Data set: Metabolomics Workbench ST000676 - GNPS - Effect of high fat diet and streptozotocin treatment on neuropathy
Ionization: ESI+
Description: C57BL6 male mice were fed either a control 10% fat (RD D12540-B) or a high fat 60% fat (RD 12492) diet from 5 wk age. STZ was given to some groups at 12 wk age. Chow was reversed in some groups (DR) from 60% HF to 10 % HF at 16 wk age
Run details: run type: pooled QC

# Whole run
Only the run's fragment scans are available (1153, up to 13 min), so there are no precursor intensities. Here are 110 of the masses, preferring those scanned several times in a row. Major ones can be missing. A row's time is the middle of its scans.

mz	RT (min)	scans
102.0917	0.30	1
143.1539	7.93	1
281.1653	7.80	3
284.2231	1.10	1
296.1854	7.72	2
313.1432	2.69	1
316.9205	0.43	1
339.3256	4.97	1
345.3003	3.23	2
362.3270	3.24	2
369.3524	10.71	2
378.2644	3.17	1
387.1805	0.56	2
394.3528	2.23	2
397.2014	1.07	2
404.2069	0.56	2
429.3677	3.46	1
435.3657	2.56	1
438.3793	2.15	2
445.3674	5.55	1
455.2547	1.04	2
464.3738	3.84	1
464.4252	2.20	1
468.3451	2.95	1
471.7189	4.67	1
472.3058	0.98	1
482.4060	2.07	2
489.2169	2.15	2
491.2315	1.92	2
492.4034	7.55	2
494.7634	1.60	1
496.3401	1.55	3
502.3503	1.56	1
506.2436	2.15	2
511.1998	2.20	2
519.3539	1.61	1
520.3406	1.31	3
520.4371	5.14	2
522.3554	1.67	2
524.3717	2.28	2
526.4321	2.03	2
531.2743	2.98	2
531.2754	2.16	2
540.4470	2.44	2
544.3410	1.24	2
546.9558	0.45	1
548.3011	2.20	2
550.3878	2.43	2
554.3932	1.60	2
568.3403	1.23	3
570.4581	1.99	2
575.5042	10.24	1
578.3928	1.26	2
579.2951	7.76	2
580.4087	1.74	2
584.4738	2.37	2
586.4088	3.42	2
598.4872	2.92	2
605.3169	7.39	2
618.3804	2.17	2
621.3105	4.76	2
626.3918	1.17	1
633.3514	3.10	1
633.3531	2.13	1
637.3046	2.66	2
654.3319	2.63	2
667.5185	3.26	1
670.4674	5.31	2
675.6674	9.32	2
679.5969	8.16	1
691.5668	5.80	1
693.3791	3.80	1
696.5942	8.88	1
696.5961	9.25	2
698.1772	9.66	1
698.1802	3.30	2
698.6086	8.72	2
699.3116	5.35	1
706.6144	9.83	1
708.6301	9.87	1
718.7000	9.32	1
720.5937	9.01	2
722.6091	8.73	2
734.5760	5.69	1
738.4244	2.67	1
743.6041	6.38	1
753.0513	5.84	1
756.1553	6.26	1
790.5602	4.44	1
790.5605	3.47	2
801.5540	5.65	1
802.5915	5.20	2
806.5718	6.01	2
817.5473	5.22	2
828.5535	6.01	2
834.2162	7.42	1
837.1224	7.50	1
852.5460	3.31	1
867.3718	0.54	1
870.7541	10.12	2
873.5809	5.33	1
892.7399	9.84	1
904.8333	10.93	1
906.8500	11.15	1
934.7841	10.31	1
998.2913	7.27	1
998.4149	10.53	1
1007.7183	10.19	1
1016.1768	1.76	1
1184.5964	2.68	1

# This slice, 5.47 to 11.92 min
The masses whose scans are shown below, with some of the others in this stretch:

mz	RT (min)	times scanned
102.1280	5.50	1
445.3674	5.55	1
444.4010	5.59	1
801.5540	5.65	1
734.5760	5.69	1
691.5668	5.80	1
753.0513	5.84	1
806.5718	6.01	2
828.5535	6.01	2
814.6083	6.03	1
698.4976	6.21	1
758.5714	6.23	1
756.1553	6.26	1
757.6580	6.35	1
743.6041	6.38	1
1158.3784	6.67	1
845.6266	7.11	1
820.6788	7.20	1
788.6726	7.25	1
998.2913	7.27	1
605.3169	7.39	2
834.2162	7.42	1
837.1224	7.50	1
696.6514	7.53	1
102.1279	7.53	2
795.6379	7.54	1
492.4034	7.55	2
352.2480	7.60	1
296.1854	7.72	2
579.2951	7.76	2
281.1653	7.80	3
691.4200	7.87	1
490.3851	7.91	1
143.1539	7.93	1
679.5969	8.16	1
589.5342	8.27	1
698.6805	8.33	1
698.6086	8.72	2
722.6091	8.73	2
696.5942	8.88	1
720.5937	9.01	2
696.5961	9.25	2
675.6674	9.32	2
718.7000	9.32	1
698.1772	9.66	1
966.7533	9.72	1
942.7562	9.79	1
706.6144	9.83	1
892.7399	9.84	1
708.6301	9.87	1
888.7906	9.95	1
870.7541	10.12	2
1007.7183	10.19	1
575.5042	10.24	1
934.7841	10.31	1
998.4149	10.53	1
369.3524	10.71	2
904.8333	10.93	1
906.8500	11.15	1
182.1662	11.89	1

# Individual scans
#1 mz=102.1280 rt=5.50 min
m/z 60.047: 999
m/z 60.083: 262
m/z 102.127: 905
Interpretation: Best ion formula, uncertain: C6H16N+.

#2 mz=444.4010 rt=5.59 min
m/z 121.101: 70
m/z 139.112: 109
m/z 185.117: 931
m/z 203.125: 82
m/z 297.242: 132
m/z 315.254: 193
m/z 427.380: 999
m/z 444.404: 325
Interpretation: Small ions: 139.112 C9H15O+, 121.101 C9H13+.

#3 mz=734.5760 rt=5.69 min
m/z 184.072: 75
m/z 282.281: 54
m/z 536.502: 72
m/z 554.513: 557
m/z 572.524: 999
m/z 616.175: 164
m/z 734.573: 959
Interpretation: C40H80NO10+; most likely C40H79NO10 as [M+H]+. No structure assigned. Likely class: Sphingolipids.
Annotated peaks:
- 734.573 C40H80NO10+ (precursor)
- 572.524 C34H70NO5+
- 554.513 C34H68NO4+
- 536.502 C34H66NO3+

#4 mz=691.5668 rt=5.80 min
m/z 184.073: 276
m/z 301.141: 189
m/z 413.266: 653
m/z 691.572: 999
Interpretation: Tentative formulas, best first: C46H75O4+, score 0.37.

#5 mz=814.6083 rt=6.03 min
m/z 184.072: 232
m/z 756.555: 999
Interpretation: Best ion formula, uncertain: C47H86NNaO6P+. This ion alone may not settle the call.

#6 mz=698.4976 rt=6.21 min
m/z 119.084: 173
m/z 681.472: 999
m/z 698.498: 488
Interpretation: Best ion formula, uncertain: C42H68NO7+.
Annotated peaks:
- 698.498 C42H68NO7+ (precursor)
- 681.472 C42H65O7+
Ranked candidates for C42H64O7 [M+NH4]+:
- CCCCCCCCCCCCCCCCCC(=O)OCC(O)C1OC(c2ccc(C)c(C)c2)OC2COC(c3ccc(C)c(C)c3)OC21 14%
- none of these 86%

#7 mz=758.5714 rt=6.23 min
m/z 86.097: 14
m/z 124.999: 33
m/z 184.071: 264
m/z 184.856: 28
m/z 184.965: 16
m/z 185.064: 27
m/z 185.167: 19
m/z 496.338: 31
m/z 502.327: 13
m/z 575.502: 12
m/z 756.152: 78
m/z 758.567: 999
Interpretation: Best ion formula, uncertain: C42H81NO8P+. The call may need more than this one scan.

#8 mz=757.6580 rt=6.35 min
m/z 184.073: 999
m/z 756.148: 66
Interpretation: A weak lead: SM 39:0;O2, C44H91N2O6P, [M+H-H2O]+. This scan alone may not settle the call.
Annotated peaks:
- 184.073 C5H15NO4P+

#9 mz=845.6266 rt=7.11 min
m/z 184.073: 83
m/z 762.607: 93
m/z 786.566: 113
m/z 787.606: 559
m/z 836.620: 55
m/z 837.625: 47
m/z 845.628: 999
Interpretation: Best ion formula, uncertain: C48H88NNaO7P+. The selected precursor is its M+1 isotope peak.

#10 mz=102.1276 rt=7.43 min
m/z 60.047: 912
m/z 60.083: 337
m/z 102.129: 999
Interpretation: Best ion formula, uncertain: C6H16N+.

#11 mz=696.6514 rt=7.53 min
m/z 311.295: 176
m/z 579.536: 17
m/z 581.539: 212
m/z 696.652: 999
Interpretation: [M]+ of C43H86NO5; a weak lead is 2-hydroxyethyl-methyl-bis(2-octadecanoyloxyethyl)azanium, CCCCCCCCCCCCCCCCCC(=O)OCC[N+](C)(CCO)CCOC(=O)CCCCCCCCCCCCCCCCC or something close to it.
Annotated peaks:
- 696.652 C43H86NO5+ (precursor)
- 579.536 C37H71O4+
- 311.295 C20H39O2+
Ranked candidates:
- 2-hydroxyethyl-methyl-bis(2-octadecanoyloxyethyl)azanium, CCCCCCCCCCCCCCCCCC(=O)OCC[N+](C)(CCO)CCOC(=O)CCCCCCCCCCCCCCCCC as [M]+ 41%
- CCCCCCCCCCCCCCCCCC(=O)OCCN(CCCO)CCOC(=O)CCCCCCCCCCCCCCCCC as [M+H]+ 7%
- none of these 52%

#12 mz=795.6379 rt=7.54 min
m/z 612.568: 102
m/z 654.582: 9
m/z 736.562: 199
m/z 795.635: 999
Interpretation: C44H89N2NaO6P+; most likely C44H89N2O6P as [M+Na]+. No structure assigned. This scan alone may not settle the call.
Annotated peaks:
- 795.635 C44H89N2NaO6P+ (precursor)
- 736.562 C41H80NNaO6P+

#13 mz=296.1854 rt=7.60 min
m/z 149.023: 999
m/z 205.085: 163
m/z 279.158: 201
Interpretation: [M+NH4]+ of C16H22O4; probably Dibutyl phthalate, CCCCOC(=O)c1ccccc1C(=O)OCCCC or a near isomer. Likely class: Benzene and substituted derivatives.
Annotated peaks:
- 279.158 C16H23O4+
- 149.023 C8H5O3+
Ranked candidates for C16H22O4 [M+NH4]+:
- Dibutyl phthalate, CCCCOC(=O)c1ccccc1C(=O)OCCCC 45%
- Diisobutyl phthalate, CC(C)COC(=O)c1ccccc1C(=O)OCC(C)C 3%
- none of these 52%

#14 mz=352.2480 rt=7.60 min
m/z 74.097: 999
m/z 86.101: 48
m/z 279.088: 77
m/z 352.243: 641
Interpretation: Ion formula C20H34NO4+; adduct and structure open. This scan alone may not settle the call.
Annotated peaks:
- 74.097 C4H12N+

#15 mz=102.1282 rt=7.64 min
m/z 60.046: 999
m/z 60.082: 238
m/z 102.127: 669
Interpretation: Best ion formula, uncertain: C6H16N+.

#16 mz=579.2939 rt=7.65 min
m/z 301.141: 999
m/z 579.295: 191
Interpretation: Comes out with scan 13, and together they fit one molecule, C16H22O4, as [M+NH4]+ there and [2M+Na]+ here. The ion is then C32H44NaO8+.

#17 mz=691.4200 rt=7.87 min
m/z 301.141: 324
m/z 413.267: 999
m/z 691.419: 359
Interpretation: Best ion formula, uncertain: C40H60NaO8+.
Annotated peaks:
- 691.419 C40H60NaO8+ (precursor)
- 301.141 C16H22NaO4+

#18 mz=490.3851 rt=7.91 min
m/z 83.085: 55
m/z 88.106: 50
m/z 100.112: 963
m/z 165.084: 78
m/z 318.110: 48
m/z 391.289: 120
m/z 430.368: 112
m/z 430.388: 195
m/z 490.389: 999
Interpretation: Small ions: 100.112 C6H14N+, 83.085 C6H11+.

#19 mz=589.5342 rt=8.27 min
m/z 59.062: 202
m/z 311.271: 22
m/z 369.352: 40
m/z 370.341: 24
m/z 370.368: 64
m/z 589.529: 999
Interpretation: Best ion formula, uncertain: C37H69N2O3+. This ion alone may not settle the call.

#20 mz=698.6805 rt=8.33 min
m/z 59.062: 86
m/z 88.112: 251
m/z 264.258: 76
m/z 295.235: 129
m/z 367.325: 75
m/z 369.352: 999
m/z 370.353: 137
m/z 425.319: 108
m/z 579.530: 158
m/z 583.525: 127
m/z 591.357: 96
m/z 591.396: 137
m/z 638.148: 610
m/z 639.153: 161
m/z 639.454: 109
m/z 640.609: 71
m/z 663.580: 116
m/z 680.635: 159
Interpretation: Best ion formula, uncertain: C47H88NO2+.

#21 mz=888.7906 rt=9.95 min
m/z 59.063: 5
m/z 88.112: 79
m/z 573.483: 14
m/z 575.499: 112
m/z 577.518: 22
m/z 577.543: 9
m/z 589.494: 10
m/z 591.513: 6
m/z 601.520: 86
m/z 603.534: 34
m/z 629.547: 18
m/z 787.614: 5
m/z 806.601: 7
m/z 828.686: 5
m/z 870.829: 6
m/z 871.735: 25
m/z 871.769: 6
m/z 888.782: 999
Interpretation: Best ion formula, uncertain: C56H104NO6+. The selected precursor is its M+2 isotope peak.

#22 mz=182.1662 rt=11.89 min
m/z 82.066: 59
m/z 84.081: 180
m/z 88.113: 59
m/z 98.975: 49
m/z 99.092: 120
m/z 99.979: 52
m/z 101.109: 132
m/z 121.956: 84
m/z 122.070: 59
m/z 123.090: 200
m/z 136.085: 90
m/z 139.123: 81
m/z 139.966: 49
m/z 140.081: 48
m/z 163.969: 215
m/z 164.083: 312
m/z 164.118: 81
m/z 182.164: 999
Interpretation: Best ion formula, uncertain: C10H20N3+. The call may need more than this one scan.

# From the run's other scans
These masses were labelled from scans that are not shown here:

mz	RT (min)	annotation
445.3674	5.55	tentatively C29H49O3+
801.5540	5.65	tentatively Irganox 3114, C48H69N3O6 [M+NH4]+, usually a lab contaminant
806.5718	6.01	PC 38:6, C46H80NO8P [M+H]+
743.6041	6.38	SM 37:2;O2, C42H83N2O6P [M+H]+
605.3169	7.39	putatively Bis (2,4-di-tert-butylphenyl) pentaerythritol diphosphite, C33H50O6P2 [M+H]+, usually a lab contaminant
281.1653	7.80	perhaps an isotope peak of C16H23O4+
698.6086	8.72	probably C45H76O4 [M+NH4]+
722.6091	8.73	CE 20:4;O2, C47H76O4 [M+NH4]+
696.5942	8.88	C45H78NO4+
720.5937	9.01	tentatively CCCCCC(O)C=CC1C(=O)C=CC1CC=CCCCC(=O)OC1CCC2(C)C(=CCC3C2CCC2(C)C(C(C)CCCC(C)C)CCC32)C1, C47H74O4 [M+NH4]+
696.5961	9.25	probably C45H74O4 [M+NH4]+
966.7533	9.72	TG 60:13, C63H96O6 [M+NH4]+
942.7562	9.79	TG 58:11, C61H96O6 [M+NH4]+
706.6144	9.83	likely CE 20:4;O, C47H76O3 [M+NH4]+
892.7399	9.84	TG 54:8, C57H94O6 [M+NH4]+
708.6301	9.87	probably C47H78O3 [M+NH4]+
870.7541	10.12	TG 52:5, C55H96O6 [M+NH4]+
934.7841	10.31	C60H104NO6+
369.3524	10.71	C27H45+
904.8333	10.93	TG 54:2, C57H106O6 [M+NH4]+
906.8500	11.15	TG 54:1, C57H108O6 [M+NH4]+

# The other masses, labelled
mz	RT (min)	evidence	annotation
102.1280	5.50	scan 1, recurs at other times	tentatively C6H16N+ (perhaps background, or a peak's tail)
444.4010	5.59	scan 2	unknown
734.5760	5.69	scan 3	probably C40H79NO10 [M+H]+
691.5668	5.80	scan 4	unknown
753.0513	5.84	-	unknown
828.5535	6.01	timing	probably [M+Na]+ of the molecule that gives 806.5718 (PC 38:6)
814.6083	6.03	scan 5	tentatively C47H86NNaO6P+
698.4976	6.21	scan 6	tentatively C42H68NO7+
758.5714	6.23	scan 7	tentatively C42H81NO8P+
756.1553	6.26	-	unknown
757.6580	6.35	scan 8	tentatively SM 39:0;O2, C44H91N2O6P [M+H-H2O]+
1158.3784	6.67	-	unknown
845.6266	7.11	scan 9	perhaps an isotope peak of C48H88NNaO7P+
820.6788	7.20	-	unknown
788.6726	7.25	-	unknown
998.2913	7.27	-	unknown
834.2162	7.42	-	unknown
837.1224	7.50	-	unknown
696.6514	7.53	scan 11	tentatively 2-hydroxyethyl-methyl-bis(2-octadecanoyloxyethyl)azanium or an isomer, C43H86NO5 [M]+, usually a lab contaminant
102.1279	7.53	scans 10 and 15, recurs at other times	tentatively C6H16N+ (perhaps background, or a peak's tail)
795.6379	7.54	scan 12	probably C44H89N2O6P [M+Na]+
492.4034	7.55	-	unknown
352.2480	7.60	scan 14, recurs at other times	probably C20H34NO4+ (perhaps background, or a peak's tail)
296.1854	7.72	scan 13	likely Dibutyl phthalate or an isomer, C16H22O4 [M+NH4]+, usually a lab contaminant
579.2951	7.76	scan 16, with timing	probably [2M+Na]+ of the molecule that gives 296.1854 (likely Dibutyl phthalate or an isomer), usually a lab contaminant
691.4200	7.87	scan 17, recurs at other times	tentatively C40H60NaO8+ (perhaps background, or a peak's tail)
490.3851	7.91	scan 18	unknown
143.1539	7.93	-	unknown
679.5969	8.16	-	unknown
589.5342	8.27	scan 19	tentatively C37H69N2O3+
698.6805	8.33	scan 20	tentatively C47H88NO2+
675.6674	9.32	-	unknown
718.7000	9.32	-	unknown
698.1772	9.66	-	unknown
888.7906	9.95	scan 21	perhaps an isotope peak of C56H104NO6+
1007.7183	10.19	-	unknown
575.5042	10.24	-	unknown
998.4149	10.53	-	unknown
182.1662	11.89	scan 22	tentatively C10H20N3+

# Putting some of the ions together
- At 6.01 min, 2 masses probably come from one molecule, PC 38:6 (C46H80NO8P): 806.5718 [M+H]+ and 828.5535 [M+Na]+.
- At 7.72 min, 2 masses probably come from one molecule, likely Dibutyl phthalate or an isomer (C16H22O4), usually a lab contaminant: 296.1854 [M+NH4]+ and 579.2951 [2M+Na]+.